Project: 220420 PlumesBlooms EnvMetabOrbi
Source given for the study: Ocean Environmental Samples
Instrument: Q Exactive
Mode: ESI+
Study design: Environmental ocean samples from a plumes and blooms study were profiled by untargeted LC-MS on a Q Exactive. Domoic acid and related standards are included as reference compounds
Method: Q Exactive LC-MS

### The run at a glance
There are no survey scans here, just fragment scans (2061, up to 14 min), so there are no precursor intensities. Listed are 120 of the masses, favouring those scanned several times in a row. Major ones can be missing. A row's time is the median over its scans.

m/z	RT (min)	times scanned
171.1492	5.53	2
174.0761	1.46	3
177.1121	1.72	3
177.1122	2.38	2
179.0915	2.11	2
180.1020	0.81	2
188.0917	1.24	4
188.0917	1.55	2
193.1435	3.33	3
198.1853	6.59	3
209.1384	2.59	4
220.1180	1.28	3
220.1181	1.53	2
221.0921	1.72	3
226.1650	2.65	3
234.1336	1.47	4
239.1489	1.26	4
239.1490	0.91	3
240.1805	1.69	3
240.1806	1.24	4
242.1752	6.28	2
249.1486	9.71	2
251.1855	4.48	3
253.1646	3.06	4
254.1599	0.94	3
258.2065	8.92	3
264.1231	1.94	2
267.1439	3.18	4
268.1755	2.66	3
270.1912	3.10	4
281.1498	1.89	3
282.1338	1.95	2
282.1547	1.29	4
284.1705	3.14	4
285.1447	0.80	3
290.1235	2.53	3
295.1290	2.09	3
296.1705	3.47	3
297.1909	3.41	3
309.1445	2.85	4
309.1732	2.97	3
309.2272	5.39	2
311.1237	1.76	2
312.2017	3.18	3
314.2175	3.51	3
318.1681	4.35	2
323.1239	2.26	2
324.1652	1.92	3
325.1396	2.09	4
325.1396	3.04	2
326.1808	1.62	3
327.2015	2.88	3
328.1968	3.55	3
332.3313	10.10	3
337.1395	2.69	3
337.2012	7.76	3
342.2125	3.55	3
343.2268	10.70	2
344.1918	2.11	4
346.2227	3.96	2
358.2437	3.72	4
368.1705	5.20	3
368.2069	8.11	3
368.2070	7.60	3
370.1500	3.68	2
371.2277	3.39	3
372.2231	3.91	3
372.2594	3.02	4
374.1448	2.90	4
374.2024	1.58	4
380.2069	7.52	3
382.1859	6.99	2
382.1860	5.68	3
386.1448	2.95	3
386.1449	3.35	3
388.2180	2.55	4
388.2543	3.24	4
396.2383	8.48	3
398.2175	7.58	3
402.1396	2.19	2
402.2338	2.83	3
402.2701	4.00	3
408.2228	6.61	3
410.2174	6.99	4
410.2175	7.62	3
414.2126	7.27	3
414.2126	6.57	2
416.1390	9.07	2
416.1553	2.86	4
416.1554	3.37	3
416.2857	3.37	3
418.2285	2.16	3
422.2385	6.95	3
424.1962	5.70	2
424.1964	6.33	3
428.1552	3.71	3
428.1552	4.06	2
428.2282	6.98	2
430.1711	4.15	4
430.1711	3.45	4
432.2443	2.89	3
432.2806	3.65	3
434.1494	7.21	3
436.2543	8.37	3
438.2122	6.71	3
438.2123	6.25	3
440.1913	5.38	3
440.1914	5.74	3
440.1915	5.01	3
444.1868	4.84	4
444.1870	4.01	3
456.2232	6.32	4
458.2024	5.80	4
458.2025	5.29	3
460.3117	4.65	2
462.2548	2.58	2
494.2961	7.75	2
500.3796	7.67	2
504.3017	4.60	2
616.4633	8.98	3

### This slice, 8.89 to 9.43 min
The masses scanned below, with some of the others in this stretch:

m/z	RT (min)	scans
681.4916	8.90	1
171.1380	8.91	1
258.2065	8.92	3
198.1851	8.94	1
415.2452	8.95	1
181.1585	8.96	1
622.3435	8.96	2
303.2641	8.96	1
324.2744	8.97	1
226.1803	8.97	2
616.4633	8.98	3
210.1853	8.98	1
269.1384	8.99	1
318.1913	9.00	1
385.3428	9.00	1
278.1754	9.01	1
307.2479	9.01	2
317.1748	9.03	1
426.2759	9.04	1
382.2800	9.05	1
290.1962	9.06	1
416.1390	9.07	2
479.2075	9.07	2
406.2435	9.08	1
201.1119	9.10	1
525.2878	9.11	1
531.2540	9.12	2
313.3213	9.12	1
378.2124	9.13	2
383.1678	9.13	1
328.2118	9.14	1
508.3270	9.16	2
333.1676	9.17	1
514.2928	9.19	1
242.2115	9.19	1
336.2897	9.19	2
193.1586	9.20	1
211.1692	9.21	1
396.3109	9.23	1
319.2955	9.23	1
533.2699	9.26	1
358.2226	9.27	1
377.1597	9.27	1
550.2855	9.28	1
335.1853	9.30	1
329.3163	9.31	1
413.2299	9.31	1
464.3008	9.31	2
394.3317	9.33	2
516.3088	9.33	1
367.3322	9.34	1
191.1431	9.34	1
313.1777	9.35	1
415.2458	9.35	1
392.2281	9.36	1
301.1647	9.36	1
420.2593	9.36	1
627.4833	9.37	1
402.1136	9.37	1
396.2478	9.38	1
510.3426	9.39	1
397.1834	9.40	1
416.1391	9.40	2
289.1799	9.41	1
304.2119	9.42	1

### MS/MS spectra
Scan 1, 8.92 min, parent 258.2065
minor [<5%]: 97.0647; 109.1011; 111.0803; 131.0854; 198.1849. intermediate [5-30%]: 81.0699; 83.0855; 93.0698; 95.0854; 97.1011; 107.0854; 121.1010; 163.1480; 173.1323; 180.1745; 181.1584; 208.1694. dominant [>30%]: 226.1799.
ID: The ion is C14H28NO3+. Likely class: Fatty Acyls.
Peak formulas, by exact mass:
- m/z 226.1799 C13H24NO2+
- m/z 208.1694 C13H22NO+
- m/z 198.1849 C12H24NO+
- m/z 181.1584 C12H21O+
- m/z 180.1745 C12H22N+
- m/z 173.1323 C13H17+
- m/z 163.1480 C12H19+
- m/z 121.1010 C9H13+
- m/z 107.0854 C8H11+
- m/z 97.1011 C7H13+
- m/z 95.0854 C7H11+
- m/z 93.0698 C7H9+
- m/z 83.0855 C6H11+
- m/z 81.0699 C6H9+

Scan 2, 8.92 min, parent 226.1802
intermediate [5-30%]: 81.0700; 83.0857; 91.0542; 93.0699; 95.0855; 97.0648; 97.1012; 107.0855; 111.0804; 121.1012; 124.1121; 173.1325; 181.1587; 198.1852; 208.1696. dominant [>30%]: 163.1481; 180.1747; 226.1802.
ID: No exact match. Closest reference: Brassylic acid, O=C(O)CCCCCCCCCCCC(=O)O ([M+H-H2O]+ 227.1642), shifted by -0.9840 (+HN -O). Ion formula C13H24NO2+. Suggests O replaced by NH (such as acid to amide). Treat the relationship as a lead only.
Peak formulas, by exact mass:
- m/z 226.1802 C13H24NO2+ (precursor)
- m/z 208.1696 C13H22NO+
- m/z 181.1587 C12H21O+
- m/z 180.1747 C12H22N+
- m/z 173.1325 C13H17+
- m/z 163.1481 C12H19+
- m/z 124.1121 C8H14N+
- m/z 121.1012 C9H13+
- m/z 111.0804 C7H11O+
- m/z 107.0855 C8H11+
- m/z 97.1012 C7H13+
- m/z 97.0648 C6H9O+
- m/z 95.0855 C7H11+
- m/z 93.0699 C7H9+
- m/z 91.0542 C7H7+
- m/z 83.0857 C6H11+
- m/z 81.0700 C6H9+

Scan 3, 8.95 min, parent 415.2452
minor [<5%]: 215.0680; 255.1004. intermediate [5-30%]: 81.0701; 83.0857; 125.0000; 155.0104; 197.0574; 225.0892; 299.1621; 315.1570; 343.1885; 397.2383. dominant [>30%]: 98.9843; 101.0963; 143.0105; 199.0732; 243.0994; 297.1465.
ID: C18H39O8P, [M+H]+: CCCCOCCOP(=O)(OCCOCCCC)OCCOCCC(C)O or an isomer (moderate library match).
Peak formulas, by exact mass:
- m/z 343.1885 C14H32O7P+
- m/z 315.1570 C12H28O7P+
- m/z 299.1621 C12H28O6P+
- m/z 297.1465 C12H26O6P+
- m/z 255.1004 C9H20O6P+
- m/z 243.0994 C8H20O6P+
- m/z 225.0892 C8H18O5P+
- m/z 215.0680 C6H16O6P+
- m/z 199.0732 C6H16O5P+
- m/z 197.0574 C6H14O5P+
- m/z 155.0104 C3H8O5P+
- m/z 143.0105 C2H8O5P+
- m/z 125.0000 C2H6O4P+
- m/z 101.0963 C6H13O+
- m/z 98.9843 H4O4P+
- m/z 83.0857 C6H11+
- m/z 81.0701 C6H9+

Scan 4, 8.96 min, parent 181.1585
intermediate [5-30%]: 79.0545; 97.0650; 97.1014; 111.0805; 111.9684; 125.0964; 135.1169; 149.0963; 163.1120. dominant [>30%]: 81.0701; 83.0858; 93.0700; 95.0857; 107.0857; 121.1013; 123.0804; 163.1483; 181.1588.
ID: The ion is C12H21O+.
Peak formulas, by exact mass:
- m/z 181.1588 C12H21O+ (precursor)
- m/z 163.1483 C12H19+
- m/z 135.1169 C10H15+
- m/z 125.0964 C8H13O+
- m/z 123.0804 C8H11O+
- m/z 121.1013 C9H13+
- m/z 111.0805 C7H11O+
- m/z 107.0857 C8H11+
- m/z 97.1014 C7H13+
- m/z 97.0650 C6H9O+
- m/z 95.0857 C7H11+
- m/z 93.0700 C7H9+
- m/z 83.0858 C6H11+
- m/z 81.0701 C6H9+
- m/z 79.0545 C6H7+

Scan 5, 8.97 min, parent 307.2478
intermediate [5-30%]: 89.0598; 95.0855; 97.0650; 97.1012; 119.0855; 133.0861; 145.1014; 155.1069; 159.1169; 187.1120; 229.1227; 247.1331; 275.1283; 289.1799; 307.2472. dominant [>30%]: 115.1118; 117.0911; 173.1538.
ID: Likely formula C16H34O5 ([M+H]+, ion C16H35O5+).
Peak formulas, by exact mass:
- m/z 307.2472 C16H35O5+ (precursor)
- m/z 173.1538 C10H21O2+
- m/z 159.1169 C12H15+
- m/z 155.1069 C9H15O2+
- m/z 145.1014 C11H13+
- m/z 133.0861 C6H13O3+
- m/z 119.0855 C9H11+
- m/z 117.0911 C6H13O2+
- m/z 115.1118 C7H15O+
- m/z 97.1012 C7H13+
- m/z 97.0650 C6H9O+
- m/z 95.0855 C7H11+
- m/z 89.0598 C4H9O2+
Ranked candidates for C16H34O5 [M+H]+:
- CCCCOCC(C)OCC(C)OCC(C)OCC(C)O, p=0.09
- 2-[2-[2-(2-butoxypropoxy)propoxy]propoxy]propan-1-ol, CCCCOC(C)COC(C)COC(C)COC(C)CO, p=0.04
- something else, p=0.87

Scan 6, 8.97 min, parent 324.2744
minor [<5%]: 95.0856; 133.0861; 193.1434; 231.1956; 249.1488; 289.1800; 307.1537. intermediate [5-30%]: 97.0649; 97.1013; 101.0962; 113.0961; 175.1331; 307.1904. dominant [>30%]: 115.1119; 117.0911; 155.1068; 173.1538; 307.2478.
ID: Comes out with scan 5, and together they fit one molecule, C16H34O5, as [M+H]+ there and [M+NH4]+ here. So this ion is probably C16H38NO5+.
Peak formulas, by exact mass:
- m/z 307.2478 C16H35O5+
- m/z 231.1956 C13H27O3+
- m/z 175.1331 C9H19O3+
- m/z 173.1538 C10H21O2+
- m/z 155.1068 C9H15O2+
- m/z 117.0911 C6H13O2+
- m/z 115.1119 C7H15O+
- m/z 113.0961 C7H13O+
- m/z 101.0962 C6H13O+
- m/z 97.1013 C7H13+
- m/z 97.0649 C6H9O+
- m/z 95.0856 C7H11+
Ranked candidates for C16H34O5 [M+NH4]+:
- CCCCOCC(C)OCC(C)OCC(C)OCC(C)O, p=0.45
- 3-[3-[3-(3-butoxypropoxy)propoxy]propoxy]propan-1-ol, CCCCOCCCOCCCOCCCOCCCO, p=0.16
- 2-[2-[2-(2-butoxypropoxy)propoxy]propoxy]propan-1-ol, CCCCOC(C)COC(C)COC(C)COC(C)CO, p=0.04
- something else, p=0.35

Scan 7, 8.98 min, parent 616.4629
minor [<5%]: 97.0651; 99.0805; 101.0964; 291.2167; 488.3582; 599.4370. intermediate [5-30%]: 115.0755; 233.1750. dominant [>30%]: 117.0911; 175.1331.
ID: [M+NH4]+ of C30H62O11: PPG (10), CC(O)COC(C)COC(C)COC(C)COC(C)COC(C)COC(C)COC(C)COC(C)COC(C)CO, or an isomer much like it. Likely class: Organooxygen compounds.
Peak formulas, by exact mass:
- m/z 291.2167 C15H31O5+
- m/z 233.1750 C12H25O4+
- m/z 175.1331 C9H19O3+
- m/z 117.0911 C6H13O2+
- m/z 115.0755 C6H11O2+
- m/z 99.0805 C6H11O+
Ranked candidates for C30H62O11 [M+NH4]+:
- PPG (10), CC(O)COC(C)COC(C)COC(C)COC(C)COC(C)COC(C)COC(C)COC(C)COC(C)CO, p=0.48
- CC(O)COC(C)COC(C)COC(C)COC(C)COCC(C)OCC(C)OCC(C)OCC(C)OCC(C)O, p=0.10
- something else, p=0.42

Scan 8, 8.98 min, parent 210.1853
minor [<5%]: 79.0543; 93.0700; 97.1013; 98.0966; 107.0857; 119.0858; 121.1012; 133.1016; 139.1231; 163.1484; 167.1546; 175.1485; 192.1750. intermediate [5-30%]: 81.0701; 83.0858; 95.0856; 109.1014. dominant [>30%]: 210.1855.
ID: The ion is C13H24NO+.
Peak formulas, by exact mass:
- m/z 210.1855 C13H24NO+ (precursor)
- m/z 192.1750 C13H22N+
- m/z 175.1485 C13H19+
- m/z 163.1484 C12H19+
- m/z 133.1016 C10H13+
- m/z 121.1012 C9H13+
- m/z 109.1014 C8H13+
- m/z 107.0857 C8H11+
- m/z 98.0966 C6H12N+
- m/z 97.1013 C7H13+
- m/z 95.0856 C7H11+
- m/z 93.0700 C7H9+
- m/z 83.0858 C6H11+
- m/z 81.0701 C6H9+
- m/z 79.0543 C6H7+

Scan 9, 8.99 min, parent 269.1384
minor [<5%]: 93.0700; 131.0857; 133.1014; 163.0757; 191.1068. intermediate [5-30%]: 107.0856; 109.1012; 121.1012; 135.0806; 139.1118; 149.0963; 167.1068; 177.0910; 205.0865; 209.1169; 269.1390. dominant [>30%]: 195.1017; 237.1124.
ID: The ion is C14H21O5+.
Peak formulas, by exact mass:
- m/z 269.1390 C14H21O5+ (precursor)
- m/z 237.1124 C13H17O4+
- m/z 209.1169 C12H17O3+
- m/z 205.0865 C12H13O3+
- m/z 195.1017 C11H15O3+
- m/z 191.1068 C12H15O2+
- m/z 177.0910 C11H13O2+
- m/z 167.1068 C10H15O2+
- m/z 149.0963 C10H13O+
- m/z 139.1118 C9H15O+
- m/z 135.0806 C9H11O+
- m/z 121.1012 C9H13+
- m/z 109.1012 C8H13+
- m/z 107.0856 C8H11+

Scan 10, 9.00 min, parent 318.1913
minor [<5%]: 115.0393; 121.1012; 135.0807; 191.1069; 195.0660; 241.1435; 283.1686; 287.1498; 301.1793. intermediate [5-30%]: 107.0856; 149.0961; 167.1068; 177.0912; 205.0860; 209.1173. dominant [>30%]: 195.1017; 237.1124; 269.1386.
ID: Likely formula C15H24O6 ([M+NH4]+, ion C15H28NO6+).
Peak formulas, by exact mass:
- m/z 287.1498 C14H23O6+
- m/z 269.1386 C14H21O5+
- m/z 237.1124 C13H17O4+
- m/z 209.1173 C12H17O3+
- m/z 205.0860 C12H13O3+
- m/z 191.1069 C12H15O2+
- m/z 167.1068 C10H15O2+
- m/z 149.0961 C10H13O+
- m/z 121.1012 C9H13+
- m/z 107.0856 C8H11+

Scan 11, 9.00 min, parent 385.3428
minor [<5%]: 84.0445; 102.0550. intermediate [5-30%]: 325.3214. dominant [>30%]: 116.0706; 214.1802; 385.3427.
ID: Likely formula C22H44N2O3 ([M+H]+, ion C22H45N2O3+). Likely class: Organonitrogen compounds.
Peak formulas, by exact mass:
- m/z 385.3427 C22H45N2O3+ (precursor)
- m/z 325.3214 C20H41N2O+
- m/z 214.1802 C12H24NO2+
- m/z 116.0706 C5H10NO2+

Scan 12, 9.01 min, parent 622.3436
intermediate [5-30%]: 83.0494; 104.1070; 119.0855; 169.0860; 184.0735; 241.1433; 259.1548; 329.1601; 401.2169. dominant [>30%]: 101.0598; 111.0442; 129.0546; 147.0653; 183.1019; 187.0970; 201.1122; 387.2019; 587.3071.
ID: Likely formula C29H48O13 ([M+NH4]+, ion C29H52NO13+).
Peak formulas, by exact mass:
- m/z 587.3071 C29H47O12+
- m/z 401.2169 C20H33O8+
- m/z 387.2019 C19H31O8+
- m/z 329.1601 C16H25O7+
- m/z 259.1548 C13H23O5+
- m/z 241.1433 C13H21O4+
- m/z 201.1122 C10H17O4+
- m/z 187.0970 C9H15O4+
- m/z 183.1019 C10H15O3+
- m/z 169.0860 C9H13O3+
- m/z 147.0653 C6H11O4+
- m/z 129.0546 C6H9O3+
- m/z 119.0855 C9H11+
- m/z 111.0442 C6H7O2+
- m/z 101.0598 C5H9O2+
- m/z 83.0494 C5H7O+

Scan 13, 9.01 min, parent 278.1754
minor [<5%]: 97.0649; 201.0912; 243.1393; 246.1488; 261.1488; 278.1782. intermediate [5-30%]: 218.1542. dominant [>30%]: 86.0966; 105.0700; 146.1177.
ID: The ion is C16H24NO3+. Likely class: Carboxylic acids and derivatives.
Peak formulas, by exact mass:
- m/z 278.1782 C16H24NO3+ (precursor)
- m/z 246.1488 C15H20NO2+
- m/z 218.1542 C14H20NO+
- m/z 146.1177 C7H16NO2+
- m/z 105.0700 C8H9+
- m/z 86.0966 C5H12N+

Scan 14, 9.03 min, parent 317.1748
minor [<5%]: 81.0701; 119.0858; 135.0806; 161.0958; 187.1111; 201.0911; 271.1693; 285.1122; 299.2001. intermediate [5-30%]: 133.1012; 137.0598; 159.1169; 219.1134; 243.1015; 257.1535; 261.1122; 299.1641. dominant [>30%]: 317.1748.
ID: The ion is C19H25O4+.
Peak formulas, by exact mass:
- m/z 317.1748 C19H25O4+ (precursor)
- m/z 299.1641 C19H23O3+
- m/z 271.1693 C18H23O2+
- m/z 261.1122 C15H17O4+
- m/z 257.1535 C17H21O2+
- m/z 243.1015 C15H15O3+
- m/z 201.0911 C13H13O2+
- m/z 187.1111 C13H15O+
- m/z 161.0958 C11H13O+
- m/z 159.1169 C12H15+
- m/z 137.0598 C8H9O2+
- m/z 135.0806 C9H11O+
- m/z 133.1012 C10H13+
- m/z 119.0858 C9H11+
- m/z 81.0701 C6H9+

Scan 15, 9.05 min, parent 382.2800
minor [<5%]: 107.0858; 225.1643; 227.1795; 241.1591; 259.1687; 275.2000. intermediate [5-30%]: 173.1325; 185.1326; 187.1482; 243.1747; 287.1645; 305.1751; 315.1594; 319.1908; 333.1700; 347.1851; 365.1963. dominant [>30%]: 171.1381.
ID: Likely formula C18H36O7 ([M+NH4]+, ion C18H40NO7+). Likely class: Fatty Acyls.
Peak formulas, by exact mass:
- m/z 187.1482 C14H19+
- m/z 185.1326 C14H17+
- m/z 173.1325 C13H17+
- m/z 171.1381 C10H19O2+
- m/z 107.0858 C8H11+
Ranked candidates for C18H36O7 [M+NH4]+:
- CCCCCCCC(=O)OCCOCCOCCOCCOCCO, p=0.10
- something else, p=0.90

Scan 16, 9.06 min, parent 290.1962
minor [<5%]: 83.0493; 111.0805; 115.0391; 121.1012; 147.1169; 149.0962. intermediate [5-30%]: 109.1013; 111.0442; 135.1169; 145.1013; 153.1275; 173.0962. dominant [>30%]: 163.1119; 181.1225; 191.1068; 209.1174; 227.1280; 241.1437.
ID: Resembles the [M+NH4]+ spectrum of 4-Oxododecanedioic acid (O=C(O)CCCCCCCC(=O)CCC(=O)O, m/z 262.1649); the precursor differs by +C2H4. Formula C14H24O5, [M+NH4]+. Treat the relationship as a lead only.
Peak formulas, by exact mass:
- m/z 227.1280 C12H19O4+
- m/z 209.1174 C12H17O3+
- m/z 191.1068 C12H15O2+
- m/z 181.1225 C11H17O2+
- m/z 173.0962 C12H13O+
- m/z 163.1119 C11H15O+
- m/z 153.1275 C10H17O+
- m/z 149.0962 C10H13O+
- m/z 147.1169 C11H15+
- m/z 145.1013 C11H13+
- m/z 135.1169 C10H15+
- m/z 121.1012 C9H13+
- m/z 111.0805 C7H11O+
- m/z 111.0442 C6H7O2+
- m/z 109.1013 C8H13+
- m/z 83.0493 C5H7O+

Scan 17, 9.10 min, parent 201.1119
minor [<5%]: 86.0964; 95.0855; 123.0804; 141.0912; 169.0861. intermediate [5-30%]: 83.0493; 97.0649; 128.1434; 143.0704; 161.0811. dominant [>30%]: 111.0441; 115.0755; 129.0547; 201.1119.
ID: The ion is C10H17O4+.
Peak formulas, by exact mass:
- m/z 201.1119 C10H17O4+ (precursor)
- m/z 169.0861 C9H13O3+
- m/z 161.0811 C7H13O4+
- m/z 143.0704 C7H11O3+
- m/z 129.0547 C6H9O3+
- m/z 115.0755 C6H11O2+
- m/z 111.0441 C6H7O2+
- m/z 97.0649 C6H9O+
- m/z 83.0493 C5H7O+

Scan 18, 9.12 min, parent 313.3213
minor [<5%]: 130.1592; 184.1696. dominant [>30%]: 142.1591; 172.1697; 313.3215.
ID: Likely formula C19H40N2O ([M+H]+, ion C19H41N2O+). Likely class: Carboxylic acids and derivatives.
Peak formulas, by exact mass:
- m/z 313.3215 C19H41N2O+ (precursor)
- m/z 172.1697 C10H22NO+
- m/z 142.1591 C9H20N+
Ranked candidates for C19H40N2O [M+H]+:
- CCCCCCCCNCCC(=O)NCCCCCCCC (in silico), p=0.10
- something else, p=0.90

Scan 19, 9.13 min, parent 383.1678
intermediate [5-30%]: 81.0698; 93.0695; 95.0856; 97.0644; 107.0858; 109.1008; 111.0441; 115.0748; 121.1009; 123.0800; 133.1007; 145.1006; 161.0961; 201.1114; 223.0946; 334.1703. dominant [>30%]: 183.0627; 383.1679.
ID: Likely formula C17H28O8 ([M+Na]+, ion C17H28NaO8+). This scan alone may not settle the call.
Peak formulas, by exact mass:
- m/z 383.1679 C17H28NaO8+ (precursor)
- m/z 223.0946 C10H16NaO4+
- m/z 201.1114 C10H17O4+
- m/z 183.0627 C7H12NaO4+
- m/z 161.0961 C11H13O+
- m/z 145.1006 C11H13+
- m/z 133.1007 C10H13+
- m/z 123.0800 C8H11O+
- m/z 121.1009 C9H13+
- m/z 115.0748 C6H11O2+
- m/z 111.0441 C6H7O2+
- m/z 109.1008 C8H13+
- m/z 107.0858 C8H11+
- m/z 97.0644 C6H9O+
- m/z 95.0856 C7H11+
- m/z 93.0695 C7H9+
- m/z 81.0698 C6H9+

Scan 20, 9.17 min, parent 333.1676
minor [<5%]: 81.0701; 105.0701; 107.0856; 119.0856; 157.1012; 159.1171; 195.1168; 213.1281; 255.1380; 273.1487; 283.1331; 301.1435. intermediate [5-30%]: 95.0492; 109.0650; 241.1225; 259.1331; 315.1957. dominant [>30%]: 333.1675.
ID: Likely formula C17H26O5 ([M+Na]+, ion C17H26NaO5+). This ion alone may not settle the call.
Peak formulas, by exact mass:
- m/z 333.1675 C17H26NaO5+ (precursor)
- m/z 273.1487 C17H21O3+
- m/z 259.1331 C16H19O3+
- m/z 255.1380 C17H19O2+
- m/z 241.1225 C16H17O2+
- m/z 213.1281 C15H17O+
- m/z 195.1168 C15H15+
- m/z 159.1171 C12H15+
- m/z 157.1012 C12H13+
- m/z 119.0856 C9H11+
- m/z 109.0650 C7H9O+
- m/z 107.0856 C8H11+
- m/z 105.0701 C8H9+
- m/z 95.0492 C6H7O+
- m/z 81.0701 C6H9+

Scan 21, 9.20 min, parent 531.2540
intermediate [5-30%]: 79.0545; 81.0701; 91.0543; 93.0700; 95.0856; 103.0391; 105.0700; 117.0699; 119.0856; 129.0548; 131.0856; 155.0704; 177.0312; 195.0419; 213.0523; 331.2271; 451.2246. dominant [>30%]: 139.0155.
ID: By mass alone: 155.0704 C8H11O3+, 131.0856 C10H11+, 129.0548 C6H9O3+, 119.0856 C9H11+, 117.0699 C9H9+, 105.0700 C8H9+, 103.0391 C4H7O3+, 95.0856 C7H11+, 93.0700 C7H9+, 91.0543 C7H7+, 81.0701 C6H9+, 79.0545 C6H7+. Formula candidates: C26H44O7PS+ 0.10. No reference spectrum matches.

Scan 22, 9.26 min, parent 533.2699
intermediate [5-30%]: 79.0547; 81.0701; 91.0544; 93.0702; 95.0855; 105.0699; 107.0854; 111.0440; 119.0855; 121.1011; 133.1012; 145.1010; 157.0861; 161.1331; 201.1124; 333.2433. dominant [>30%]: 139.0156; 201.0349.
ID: By mass alone: 161.1331 C12H17+, 157.0861 C8H13O3+, 145.1010 C11H13+, 133.1012 C10H13+, 121.1011 C9H13+, 119.0855 C9H11+, 111.0440 C6H7O2+, 107.0854 C8H11+, 105.0699 C8H9+, 95.0855 C7H11+, 93.0702 C7H9+, 91.0544 C7H7+, 81.0701 C6H9+, 79.0547 C6H7+. Formula candidates: C26H46O7PS+ 0.10. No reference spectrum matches.

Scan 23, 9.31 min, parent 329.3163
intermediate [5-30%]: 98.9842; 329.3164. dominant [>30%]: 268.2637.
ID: Tentatively N,N-dimethyl-3-(tetradecanoylamino)propan-1-amine oxide, CCCCCCCCCCCCCC(=O)NCCC[N+](C)(C)[O-] or a related isomer (C19H40N2O2, [M+H]+). Likely class: Fatty Acyls.
Peak formulas, by exact mass:
- m/z 329.3164 C19H41N2O2+ (precursor)
- m/z 268.2637 C17H34NO+

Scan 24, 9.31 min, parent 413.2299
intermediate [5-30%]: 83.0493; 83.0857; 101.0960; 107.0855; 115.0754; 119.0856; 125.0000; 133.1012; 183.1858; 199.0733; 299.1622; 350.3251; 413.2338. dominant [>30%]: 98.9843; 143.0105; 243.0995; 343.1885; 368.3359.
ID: Likely formula C18H37O8P ([M+H]+, ion C18H38O8P+). Likely class: Organic phosphoric acids and derivatives.
Peak formulas, by exact mass:
- m/z 413.2338 C18H38O8P+ (precursor)
- m/z 343.1885 C14H32O7P+
- m/z 299.1622 C12H28O6P+
- m/z 243.0995 C8H20O6P+
- m/z 199.0733 C6H16O5P+
- m/z 143.0105 C2H8O5P+
- m/z 133.1012 C10H13+
- m/z 125.0000 C2H6O4P+
- m/z 119.0856 C9H11+
- m/z 115.0754 C6H11O2+
- m/z 107.0855 C8H11+
- m/z 101.0960 C6H13O+
- m/z 98.9843 H4O4P+
- m/z 83.0857 C6H11+
- m/z 83.0493 C5H7O+

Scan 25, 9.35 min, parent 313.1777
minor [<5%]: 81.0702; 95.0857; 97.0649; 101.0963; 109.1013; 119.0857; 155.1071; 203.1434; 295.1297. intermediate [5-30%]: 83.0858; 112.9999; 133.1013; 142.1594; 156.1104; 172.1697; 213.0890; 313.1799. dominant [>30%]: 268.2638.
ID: Best ion formula, uncertain: C20H25O3+.

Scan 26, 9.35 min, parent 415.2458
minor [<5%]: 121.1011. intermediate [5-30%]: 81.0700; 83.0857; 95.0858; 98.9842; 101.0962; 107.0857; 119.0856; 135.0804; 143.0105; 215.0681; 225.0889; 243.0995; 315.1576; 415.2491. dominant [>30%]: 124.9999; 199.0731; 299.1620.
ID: [M+H]+ of C18H39O8P; probably bis(2-butoxyethyl) 2-(3-hydroxybutoxy)ethyl phosphate, CCCCOCCOP(=O)(OCCOCCCC)OCCOCCC(C)O or a near isomer. Likely class: Organic phosphoric acids and derivatives.
Peak formulas, by exact mass:
- m/z 415.2491 C18H40O8P+ (precursor)
- m/z 315.1576 C12H28O7P+
- m/z 299.1620 C12H28O6P+
- m/z 243.0995 C8H20O6P+
- m/z 225.0889 C8H18O5P+
- m/z 215.0681 C6H16O6P+
- m/z 199.0731 C6H16O5P+
- m/z 143.0105 C2H8O5P+
- m/z 135.0804 C9H11O+
- m/z 124.9999 C2H6O4P+
- m/z 121.1011 C9H13+
- m/z 119.0856 C9H11+
- m/z 107.0857 C8H11+
- m/z 101.0962 C6H13O+
- m/z 98.9842 H4O4P+
- m/z 95.0858 C7H11+
- m/z 83.0857 C6H11+
- m/z 81.0700 C6H9+

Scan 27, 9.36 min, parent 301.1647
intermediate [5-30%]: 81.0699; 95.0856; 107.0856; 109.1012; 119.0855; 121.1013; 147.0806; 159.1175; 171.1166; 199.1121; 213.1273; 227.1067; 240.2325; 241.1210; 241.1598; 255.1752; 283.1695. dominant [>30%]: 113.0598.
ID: Best ion formula, uncertain: C15H25O6+. This ion alone may not settle the call.
Peak formulas, by exact mass:
- m/z 199.1121 C14H15O+
- m/z 171.1166 C13H15+
- m/z 159.1175 C12H15+
- m/z 147.0806 C10H11O+
- m/z 121.1013 C9H13+
- m/z 119.0855 C9H11+
- m/z 113.0598 C6H9O2+
- m/z 109.1012 C8H13+
- m/z 107.0856 C8H11+
- m/z 95.0856 C7H11+
- m/z 81.0699 C6H9+

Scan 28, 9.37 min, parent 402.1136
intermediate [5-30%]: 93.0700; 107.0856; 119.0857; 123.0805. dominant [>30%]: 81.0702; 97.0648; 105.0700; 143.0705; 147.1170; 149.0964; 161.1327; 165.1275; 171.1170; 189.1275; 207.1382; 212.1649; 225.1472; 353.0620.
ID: By mass alone: 171.1170 C13H15+, 165.1275 C11H17O+, 161.1327 C12H17+, 149.0964 C10H13O+, 147.1170 C11H15+, 143.0705 C7H11O3+, 123.0805 C8H11O+, 119.0857 C9H11+, 107.0856 C8H11+, 105.0700 C8H9+, 97.0648 C6H9O+, 93.0700 C7H9+, 81.0702 C6H9+. Formula candidates: C15H20N3O10+ 0.10. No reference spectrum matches.

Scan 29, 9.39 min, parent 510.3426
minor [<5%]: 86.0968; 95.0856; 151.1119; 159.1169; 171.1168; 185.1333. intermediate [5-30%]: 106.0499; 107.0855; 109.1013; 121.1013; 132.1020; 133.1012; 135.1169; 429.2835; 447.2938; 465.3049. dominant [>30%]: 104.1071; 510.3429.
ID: [M+H]+ of C28H47NO7; probably LDGCC 18:4, CCC=CCC=CCC=CCC=CCCCCC(=O)OCC(O)COC(OCC[N+](C)(C)C)C(=O)[O-] or a near isomer.
Peak formulas, by exact mass:
- m/z 510.3429 C28H48NO7+ (precursor)
- m/z 185.1333 C14H17+
- m/z 171.1168 C13H15+
- m/z 151.1119 C10H15O+
- m/z 135.1169 C10H15+
- m/z 133.1012 C10H13+
- m/z 132.1020 C6H14NO2+
- m/z 121.1013 C9H13+
- m/z 109.1013 C8H13+
- m/z 107.0855 C8H11+
- m/z 106.0499 C3H8NO3+
- m/z 104.1071 C5H14NO+
- m/z 95.0856 C7H11+

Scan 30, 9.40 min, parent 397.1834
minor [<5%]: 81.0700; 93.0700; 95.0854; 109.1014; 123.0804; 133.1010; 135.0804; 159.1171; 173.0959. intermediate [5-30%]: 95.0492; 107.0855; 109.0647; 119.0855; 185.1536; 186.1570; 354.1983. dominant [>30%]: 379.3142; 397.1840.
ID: The ion is C18H30NaO8+. This ion alone may not settle the call.

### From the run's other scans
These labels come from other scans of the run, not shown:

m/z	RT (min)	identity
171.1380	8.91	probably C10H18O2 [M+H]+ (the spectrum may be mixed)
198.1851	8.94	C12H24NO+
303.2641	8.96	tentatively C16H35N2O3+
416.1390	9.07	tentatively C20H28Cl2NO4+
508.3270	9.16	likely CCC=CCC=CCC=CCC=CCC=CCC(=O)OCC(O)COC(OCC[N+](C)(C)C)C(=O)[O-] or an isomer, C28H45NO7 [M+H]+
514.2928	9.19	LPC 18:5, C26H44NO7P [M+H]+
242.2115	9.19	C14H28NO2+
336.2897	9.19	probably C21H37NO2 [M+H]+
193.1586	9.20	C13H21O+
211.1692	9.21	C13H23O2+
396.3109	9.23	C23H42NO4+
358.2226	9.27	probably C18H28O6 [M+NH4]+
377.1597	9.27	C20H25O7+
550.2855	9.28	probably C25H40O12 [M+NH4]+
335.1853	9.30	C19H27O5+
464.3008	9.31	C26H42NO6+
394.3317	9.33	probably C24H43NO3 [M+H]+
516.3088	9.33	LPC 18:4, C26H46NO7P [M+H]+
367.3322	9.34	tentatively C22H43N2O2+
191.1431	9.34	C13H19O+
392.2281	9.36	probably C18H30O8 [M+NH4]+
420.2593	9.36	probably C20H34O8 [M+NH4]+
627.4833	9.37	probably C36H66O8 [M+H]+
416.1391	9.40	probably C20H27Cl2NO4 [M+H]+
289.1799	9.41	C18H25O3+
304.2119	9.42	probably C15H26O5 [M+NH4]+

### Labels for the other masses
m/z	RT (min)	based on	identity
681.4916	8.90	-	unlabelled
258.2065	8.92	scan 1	C14H28NO3+
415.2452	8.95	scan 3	tentatively CCCCOCCOP(=O)(OCCOCCCC)OCCOCCC(C)O or an isomer, C18H39O8P [M+H]+, usually a lab contaminant
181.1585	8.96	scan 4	C12H21O+
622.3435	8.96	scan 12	probably C29H48O13 [M+NH4]+
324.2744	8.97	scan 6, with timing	probably [M+NH4]+ of the molecule that gives 307.2479 (C16H34O5)
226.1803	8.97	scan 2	C13H24NO2+
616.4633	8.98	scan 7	PPG (10) or an isomer, C30H62O11 [M+NH4]+, usually a lab contaminant
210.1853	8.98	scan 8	C13H24NO+
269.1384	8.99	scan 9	C14H21O5+
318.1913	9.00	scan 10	probably C15H24O6 [M+NH4]+
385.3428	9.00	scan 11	probably C22H44N2O3 [M+H]+
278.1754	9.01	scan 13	C16H24NO3+
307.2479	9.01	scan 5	probably C16H34O5 [M+H]+
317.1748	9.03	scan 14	C19H25O4+
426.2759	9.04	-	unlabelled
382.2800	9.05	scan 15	probably C18H36O7 [M+NH4]+
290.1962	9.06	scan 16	probably C14H24O5 [M+NH4]+
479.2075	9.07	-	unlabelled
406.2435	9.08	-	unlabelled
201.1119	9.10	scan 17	C10H17O4+
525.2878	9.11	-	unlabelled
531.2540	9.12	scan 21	unlabelled
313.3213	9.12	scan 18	probably C19H40N2O [M+H]+
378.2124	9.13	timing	probably [M+NH4]+ of the molecule that gives 383.1678 (C17H28O8)
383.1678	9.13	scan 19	probably C17H28O8 [M+Na]+
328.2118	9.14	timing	probably [M+NH4]+ of the molecule that gives 333.1676 (C17H26O5)
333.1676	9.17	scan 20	probably C17H26O5 [M+Na]+
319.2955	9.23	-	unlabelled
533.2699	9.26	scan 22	unlabelled
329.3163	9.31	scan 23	tentatively N,N-dimethyl-3-(tetradecanoylamino)propan-1-amine oxide or an isomer, C19H40N2O2 [M+H]+, usually a lab contaminant
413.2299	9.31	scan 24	probably C18H37O8P [M+H]+
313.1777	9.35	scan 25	tentatively C20H25O3+
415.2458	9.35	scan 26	likely bis(2-butoxyethyl) 2-(3-hydroxybutoxy)ethyl phosphate or an isomer, C18H39O8P [M+H]+, usually a lab contaminant
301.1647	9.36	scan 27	tentatively C15H25O6+
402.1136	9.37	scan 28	unlabelled
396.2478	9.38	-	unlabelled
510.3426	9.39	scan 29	likely LDGCC 18:4 or an isomer, C28H47NO7 [M+H]+
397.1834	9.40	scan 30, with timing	probably [M+Na]+ of the molecule that gives 392.2281 (C18H30O8)

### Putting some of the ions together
- At 9.01 min, 2 masses probably come from one molecule, C16H34O5: 307.2479 [M+H]+ and 324.2744 [M+NH4]+.
- At 9.13 min, 2 masses probably come from one molecule, C17H28O8: 383.1678 [M+Na]+ and 378.2124 [M+NH4]+.
- At 9.17 min, 2 masses probably come from one molecule, C17H26O5: 333.1676 [M+Na]+ and 328.2118 [M+NH4]+.
- At 9.36 min, 2 masses probably come from one molecule, C18H30O8: 392.2281 [M+NH4]+ and 397.1834 [M+Na]+.